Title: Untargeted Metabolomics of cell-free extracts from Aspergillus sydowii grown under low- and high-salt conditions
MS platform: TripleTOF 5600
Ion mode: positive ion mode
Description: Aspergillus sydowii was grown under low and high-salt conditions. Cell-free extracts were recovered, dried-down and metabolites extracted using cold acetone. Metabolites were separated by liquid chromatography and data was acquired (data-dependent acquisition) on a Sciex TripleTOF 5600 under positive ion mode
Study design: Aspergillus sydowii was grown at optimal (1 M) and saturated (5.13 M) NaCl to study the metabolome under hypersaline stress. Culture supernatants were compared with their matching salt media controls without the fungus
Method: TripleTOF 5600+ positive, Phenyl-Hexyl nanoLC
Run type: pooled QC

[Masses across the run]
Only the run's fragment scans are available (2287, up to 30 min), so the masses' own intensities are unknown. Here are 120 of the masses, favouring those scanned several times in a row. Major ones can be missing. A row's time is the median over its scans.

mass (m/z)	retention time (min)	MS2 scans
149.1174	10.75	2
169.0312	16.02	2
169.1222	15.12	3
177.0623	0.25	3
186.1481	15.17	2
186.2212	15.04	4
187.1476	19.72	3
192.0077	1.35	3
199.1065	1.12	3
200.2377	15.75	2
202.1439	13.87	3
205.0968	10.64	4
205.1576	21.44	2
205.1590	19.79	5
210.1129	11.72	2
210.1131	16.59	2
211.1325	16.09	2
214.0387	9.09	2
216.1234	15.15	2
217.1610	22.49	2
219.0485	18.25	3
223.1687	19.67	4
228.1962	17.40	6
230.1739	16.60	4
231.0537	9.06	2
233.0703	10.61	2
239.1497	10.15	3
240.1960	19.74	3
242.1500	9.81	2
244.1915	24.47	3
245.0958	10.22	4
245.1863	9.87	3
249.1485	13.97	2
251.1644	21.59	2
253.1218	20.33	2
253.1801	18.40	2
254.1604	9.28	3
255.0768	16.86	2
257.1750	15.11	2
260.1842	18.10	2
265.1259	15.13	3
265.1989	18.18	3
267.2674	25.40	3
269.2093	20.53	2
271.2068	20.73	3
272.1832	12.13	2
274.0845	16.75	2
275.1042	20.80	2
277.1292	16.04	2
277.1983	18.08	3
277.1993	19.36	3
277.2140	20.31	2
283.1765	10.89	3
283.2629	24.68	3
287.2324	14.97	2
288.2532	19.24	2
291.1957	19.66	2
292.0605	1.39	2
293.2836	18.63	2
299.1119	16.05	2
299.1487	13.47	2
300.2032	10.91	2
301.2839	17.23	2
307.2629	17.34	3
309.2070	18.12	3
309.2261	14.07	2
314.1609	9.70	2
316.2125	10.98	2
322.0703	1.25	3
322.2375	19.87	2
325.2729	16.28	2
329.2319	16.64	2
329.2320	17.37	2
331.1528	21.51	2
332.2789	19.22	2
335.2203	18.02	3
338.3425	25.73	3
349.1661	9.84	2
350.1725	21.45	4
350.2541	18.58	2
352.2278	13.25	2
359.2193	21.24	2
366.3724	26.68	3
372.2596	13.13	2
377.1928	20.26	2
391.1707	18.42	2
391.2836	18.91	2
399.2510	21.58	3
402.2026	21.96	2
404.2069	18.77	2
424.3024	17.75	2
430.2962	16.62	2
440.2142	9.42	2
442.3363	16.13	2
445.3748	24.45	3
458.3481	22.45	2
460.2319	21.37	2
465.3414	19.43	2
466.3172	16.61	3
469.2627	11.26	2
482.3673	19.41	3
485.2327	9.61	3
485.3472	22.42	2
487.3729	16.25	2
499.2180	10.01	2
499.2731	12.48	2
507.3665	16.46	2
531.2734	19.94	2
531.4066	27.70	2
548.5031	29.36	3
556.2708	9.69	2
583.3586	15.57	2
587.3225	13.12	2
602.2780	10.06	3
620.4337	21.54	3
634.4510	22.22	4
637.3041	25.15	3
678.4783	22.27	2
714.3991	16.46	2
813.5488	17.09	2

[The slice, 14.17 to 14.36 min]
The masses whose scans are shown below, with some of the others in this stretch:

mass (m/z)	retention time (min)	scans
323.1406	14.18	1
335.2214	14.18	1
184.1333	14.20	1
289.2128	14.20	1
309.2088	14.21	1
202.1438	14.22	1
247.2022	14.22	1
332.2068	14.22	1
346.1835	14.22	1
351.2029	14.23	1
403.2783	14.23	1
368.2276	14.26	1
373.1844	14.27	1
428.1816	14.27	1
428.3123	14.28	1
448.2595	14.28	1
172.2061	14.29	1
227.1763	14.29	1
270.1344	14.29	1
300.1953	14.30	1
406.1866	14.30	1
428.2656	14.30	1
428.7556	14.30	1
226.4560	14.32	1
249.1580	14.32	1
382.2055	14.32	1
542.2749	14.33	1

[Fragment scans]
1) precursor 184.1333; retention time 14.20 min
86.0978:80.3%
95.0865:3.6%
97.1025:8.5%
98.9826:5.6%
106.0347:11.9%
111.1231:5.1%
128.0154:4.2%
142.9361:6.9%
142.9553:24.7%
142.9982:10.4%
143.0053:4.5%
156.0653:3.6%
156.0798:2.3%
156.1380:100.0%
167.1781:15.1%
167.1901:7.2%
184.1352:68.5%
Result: The ion is C10H18NO2+. Confidence 1.00.
Fragment ions:
- 184.1352 precursor
- 156.1380 C9H18NO+ (CO lost)
- 97.1025 C7H13+ (C3H5NO2 lost)
- 86.0978 C5H12N+ (C5H6O2 lost)
Ranked candidates for C10H19NO3 [M+H-H2O]+:
- C4:0 N-Acyl Leucine, CCCC(=O)NC(CC(C)C)C(=O)O 7%
- N-butyryl-isoleucine, CCCC(=O)NC(C(=O)O)C(C)CC 4%
- not listed 89%

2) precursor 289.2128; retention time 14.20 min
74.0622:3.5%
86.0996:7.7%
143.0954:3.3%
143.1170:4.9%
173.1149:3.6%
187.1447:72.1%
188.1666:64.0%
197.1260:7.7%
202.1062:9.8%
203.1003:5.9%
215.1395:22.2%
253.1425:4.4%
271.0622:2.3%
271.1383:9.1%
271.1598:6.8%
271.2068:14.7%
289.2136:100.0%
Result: Likely formula C14H28N2O4 ([M+H]+, ion C14H29N2O4+). Confidence 0.97. Likely class: Carboxylic acids and derivatives.
Fragment ions:
- 289.2136 precursor
- 215.1395 C10H19N2O3+ (C4H10O lost)
- 202.1062 C9H16NO4+ (C5H13N lost)
- 188.1666 C10H22NO2+
- 187.1447 C9H19N2O2+
- 143.1170 C7H15N2O+

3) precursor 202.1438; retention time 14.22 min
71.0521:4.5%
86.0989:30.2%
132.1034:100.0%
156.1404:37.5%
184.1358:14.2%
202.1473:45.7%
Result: The ion is C10H20NO3+. Confidence 0.92. Likely class: Carboxylic acids and derivatives.
Fragment ions:
- 156.1404 C9H18NO+ (CH2O2 lost)
- 132.1034 C6H14NO2+ (C4H6O lost)

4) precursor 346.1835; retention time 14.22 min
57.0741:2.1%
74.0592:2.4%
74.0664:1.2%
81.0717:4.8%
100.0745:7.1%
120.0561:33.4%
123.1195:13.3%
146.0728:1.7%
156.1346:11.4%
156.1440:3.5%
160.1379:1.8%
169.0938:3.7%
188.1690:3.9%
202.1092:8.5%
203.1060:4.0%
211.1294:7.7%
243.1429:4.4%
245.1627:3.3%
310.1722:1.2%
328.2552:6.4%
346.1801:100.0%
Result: Small ions: 81.0717 C6H9+, 74.0592 C3H8NO+. No formula scored well. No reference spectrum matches.

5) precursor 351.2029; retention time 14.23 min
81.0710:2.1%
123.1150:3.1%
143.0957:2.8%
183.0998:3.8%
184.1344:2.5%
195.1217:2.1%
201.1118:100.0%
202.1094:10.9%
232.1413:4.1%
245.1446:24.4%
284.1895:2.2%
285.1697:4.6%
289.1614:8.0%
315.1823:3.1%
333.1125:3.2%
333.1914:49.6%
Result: Losses from the precursor: H2O to 333.1914. Formula candidates: C17H27N4O4+, score 0.26. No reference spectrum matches.

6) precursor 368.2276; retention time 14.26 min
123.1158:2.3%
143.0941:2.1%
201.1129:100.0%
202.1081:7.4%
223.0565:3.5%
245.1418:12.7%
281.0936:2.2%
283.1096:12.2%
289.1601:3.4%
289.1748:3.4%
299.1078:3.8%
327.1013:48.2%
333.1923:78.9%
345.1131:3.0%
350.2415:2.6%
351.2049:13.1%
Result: Losses from the precursor: NH3 to 351.2049, H2O + NH3 to 333.1923. No formula scored well. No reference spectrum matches.

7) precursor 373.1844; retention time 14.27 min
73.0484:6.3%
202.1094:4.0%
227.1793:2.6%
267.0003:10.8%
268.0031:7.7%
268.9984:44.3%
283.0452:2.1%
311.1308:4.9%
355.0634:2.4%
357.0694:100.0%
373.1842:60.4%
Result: Tentative composition C16H30NaO8+. Another ion of the same compound would help confirm this. Much of the strong signal is not assigned to this ion.

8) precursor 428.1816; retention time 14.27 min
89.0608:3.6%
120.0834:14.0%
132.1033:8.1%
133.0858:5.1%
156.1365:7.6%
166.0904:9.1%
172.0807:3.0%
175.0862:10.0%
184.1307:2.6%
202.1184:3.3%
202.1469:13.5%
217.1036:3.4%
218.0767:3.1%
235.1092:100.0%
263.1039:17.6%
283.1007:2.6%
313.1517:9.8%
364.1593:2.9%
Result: [M+H]+ of C22H25N3O6; probably Asp-Phe-Phe, NC(CC(=O)O)C(=O)NC(Cc1ccccc1)C(=O)NC(Cc1ccccc1)C(=O)O or a near isomer. Confidence 0.74. Likely class: Polypeptides.
Fragment ions:
- 263.1039 C13H15N2O4+
- 235.1092 C12H15N2O3+
- 175.0862 C10H11N2O+
- 132.1033 C6H14NO2+

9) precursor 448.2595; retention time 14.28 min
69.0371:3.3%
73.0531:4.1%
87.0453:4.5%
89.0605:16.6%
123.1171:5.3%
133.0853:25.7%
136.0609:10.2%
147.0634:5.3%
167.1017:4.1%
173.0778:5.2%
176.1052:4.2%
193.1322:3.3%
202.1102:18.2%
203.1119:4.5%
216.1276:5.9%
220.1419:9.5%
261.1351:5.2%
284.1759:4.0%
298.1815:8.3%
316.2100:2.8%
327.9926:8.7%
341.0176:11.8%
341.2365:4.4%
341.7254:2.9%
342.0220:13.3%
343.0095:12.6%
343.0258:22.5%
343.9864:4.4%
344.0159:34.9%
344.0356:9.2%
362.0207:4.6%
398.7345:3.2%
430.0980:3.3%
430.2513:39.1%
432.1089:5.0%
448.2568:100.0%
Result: Losses from the precursor: H2O to 430.2513. Small ions: 89.0605 C4H9O2+, 87.0453 C4H7O2+. No formula scored well. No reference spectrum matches.

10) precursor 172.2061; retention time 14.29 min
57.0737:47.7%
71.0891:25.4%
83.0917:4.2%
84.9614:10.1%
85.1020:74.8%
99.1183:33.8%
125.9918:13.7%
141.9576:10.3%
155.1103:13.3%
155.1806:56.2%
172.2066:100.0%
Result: The ion is C11H26N+. Confidence 1.00. Likely class: Organonitrogen compounds.
Fragment ions:
- 172.2066 precursor
- 155.1806 C11H23+ (NH3 lost)
- 99.1183 C7H15+ (C4H11N lost)
- 85.1020 C6H13+ (C5H13N lost)

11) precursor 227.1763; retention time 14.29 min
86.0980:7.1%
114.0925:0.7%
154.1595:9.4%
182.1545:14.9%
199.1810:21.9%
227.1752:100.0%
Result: Likely formula C12H22N2O2 ([M+H]+, ion C12H23N2O2+). Confidence 0.99. Likely class: Carboxylic acids and derivatives.
Fragment ions:
- 227.1752 precursor
- 199.1810 C11H23N2O+ (CO lost)
- 182.1545 C11H20NO+ (CH3NO lost)
- 154.1595 C10H20N+ (C2H3NO2 lost)
- 86.0980 C5H12N+
Ranked candidates for C12H22N2O2 [M+H]+:
- Cyclo(L-leucyl-leucyl), CC(C)CC1NC(=O)C(CC(C)C)NC1=O 28%
- Cyclo-(Leu-Ile), CCC(C)C1N=C(O)C(CC(C)C)N=C1O 14%
- cyclo(L-isoleucyl-isoleucyl), CCC(C)C1NC(=O)C(C(C)CC)NC1=O 7%
- not listed 51%

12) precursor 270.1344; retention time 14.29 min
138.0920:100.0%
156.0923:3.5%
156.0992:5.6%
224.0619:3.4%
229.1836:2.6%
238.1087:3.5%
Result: Losses from the precursor: C5H8O4 to 138.0920. Formula candidates: C13H20NO5+, score 0.15. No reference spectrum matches.

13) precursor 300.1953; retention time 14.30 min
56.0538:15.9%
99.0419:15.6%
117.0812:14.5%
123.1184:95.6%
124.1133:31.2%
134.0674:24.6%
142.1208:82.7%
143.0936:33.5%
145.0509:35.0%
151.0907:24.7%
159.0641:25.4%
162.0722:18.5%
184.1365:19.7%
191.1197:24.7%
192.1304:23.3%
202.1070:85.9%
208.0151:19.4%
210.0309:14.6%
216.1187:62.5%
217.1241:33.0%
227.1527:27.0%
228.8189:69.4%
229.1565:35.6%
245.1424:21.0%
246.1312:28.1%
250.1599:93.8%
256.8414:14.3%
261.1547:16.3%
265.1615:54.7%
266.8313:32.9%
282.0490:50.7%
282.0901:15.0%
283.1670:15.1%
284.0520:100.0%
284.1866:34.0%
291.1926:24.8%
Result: Small ions: 124.1133 C8H14N+, 123.1184 C9H15+. No formula scored well. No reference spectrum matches.

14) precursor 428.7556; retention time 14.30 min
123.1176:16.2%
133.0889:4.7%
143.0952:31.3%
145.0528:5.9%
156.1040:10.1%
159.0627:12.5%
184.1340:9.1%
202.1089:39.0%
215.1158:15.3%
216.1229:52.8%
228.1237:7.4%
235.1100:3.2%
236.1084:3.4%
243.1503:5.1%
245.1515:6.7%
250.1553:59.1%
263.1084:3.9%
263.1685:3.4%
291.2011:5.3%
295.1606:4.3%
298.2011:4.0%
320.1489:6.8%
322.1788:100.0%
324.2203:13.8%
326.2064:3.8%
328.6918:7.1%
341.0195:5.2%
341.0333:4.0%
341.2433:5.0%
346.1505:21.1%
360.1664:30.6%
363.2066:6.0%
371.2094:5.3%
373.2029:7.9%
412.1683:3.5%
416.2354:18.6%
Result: Small ions: 156.1040 C8H14NO2+, 123.1176 C9H15+. No formula scored well. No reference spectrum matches.

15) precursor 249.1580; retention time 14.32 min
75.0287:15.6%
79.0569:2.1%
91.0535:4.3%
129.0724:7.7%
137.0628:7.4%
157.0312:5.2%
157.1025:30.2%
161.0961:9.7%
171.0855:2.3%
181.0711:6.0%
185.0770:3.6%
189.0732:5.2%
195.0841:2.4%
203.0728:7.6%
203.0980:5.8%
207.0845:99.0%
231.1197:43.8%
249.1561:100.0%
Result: Comes out with scan 11, and the two masses fit one molecule, C12H22N2O2, as [M+H]+ there and [M+Na]+ here. That would make the ion C12H22N2NaO2+.

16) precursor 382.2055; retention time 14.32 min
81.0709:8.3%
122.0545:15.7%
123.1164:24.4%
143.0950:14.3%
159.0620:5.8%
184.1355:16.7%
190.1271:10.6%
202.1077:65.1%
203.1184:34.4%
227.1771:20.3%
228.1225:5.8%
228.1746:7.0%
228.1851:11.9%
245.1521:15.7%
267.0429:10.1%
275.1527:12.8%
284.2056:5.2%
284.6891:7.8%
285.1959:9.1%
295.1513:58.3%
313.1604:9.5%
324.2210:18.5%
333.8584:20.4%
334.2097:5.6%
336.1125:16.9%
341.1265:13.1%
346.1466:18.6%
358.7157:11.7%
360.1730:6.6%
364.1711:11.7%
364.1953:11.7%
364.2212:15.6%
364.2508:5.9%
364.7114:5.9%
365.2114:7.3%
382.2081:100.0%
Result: Losses from the precursor: H2O to 364.1953. Small ions: 81.0709 C6H9+. No formula scored well. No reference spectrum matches.

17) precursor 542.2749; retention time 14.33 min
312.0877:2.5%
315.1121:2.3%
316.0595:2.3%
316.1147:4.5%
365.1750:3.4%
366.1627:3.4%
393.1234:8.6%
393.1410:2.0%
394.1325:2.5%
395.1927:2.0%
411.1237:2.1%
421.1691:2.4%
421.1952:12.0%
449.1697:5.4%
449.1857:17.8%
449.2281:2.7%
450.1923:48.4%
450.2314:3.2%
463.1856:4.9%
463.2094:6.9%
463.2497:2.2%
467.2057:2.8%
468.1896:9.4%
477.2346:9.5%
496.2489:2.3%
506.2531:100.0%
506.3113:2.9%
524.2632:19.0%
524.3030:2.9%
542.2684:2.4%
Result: Losses from the precursor: H2O to 524.2632, 2 H2O to 506.2531. No formula scored well. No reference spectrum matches.

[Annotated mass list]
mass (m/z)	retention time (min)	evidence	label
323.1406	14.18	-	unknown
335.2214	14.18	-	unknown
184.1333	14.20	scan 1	C10H18NO2+
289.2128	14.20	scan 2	probably C14H28N2O4 [M+H]+
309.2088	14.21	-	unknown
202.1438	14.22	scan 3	C10H20NO3+
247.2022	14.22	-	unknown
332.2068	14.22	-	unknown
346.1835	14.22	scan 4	unknown
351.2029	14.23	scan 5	unknown
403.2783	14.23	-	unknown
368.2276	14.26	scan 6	unknown
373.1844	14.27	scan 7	tentatively C16H30NaO8+ (the spectrum may be mixed)
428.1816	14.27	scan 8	likely Asp-Phe-Phe or an isomer, C22H25N3O6 [M+H]+
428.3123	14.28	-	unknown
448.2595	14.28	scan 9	unknown
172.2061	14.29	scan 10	C11H26N+
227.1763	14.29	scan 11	probably C12H22N2O2 [M+H]+
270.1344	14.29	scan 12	unknown
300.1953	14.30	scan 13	unknown
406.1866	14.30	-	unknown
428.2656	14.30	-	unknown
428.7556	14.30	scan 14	unknown
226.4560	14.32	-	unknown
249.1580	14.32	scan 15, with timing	probably [M+Na]+ of the molecule that gives 227.1763 (C12H22N2O2)
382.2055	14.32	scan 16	unknown
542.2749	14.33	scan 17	unknown

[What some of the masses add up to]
- At 14.29 min, 2 masses probably come from one molecule, C12H22N2O2: 227.1763 [M+H]+ and 249.1580 [M+Na]+.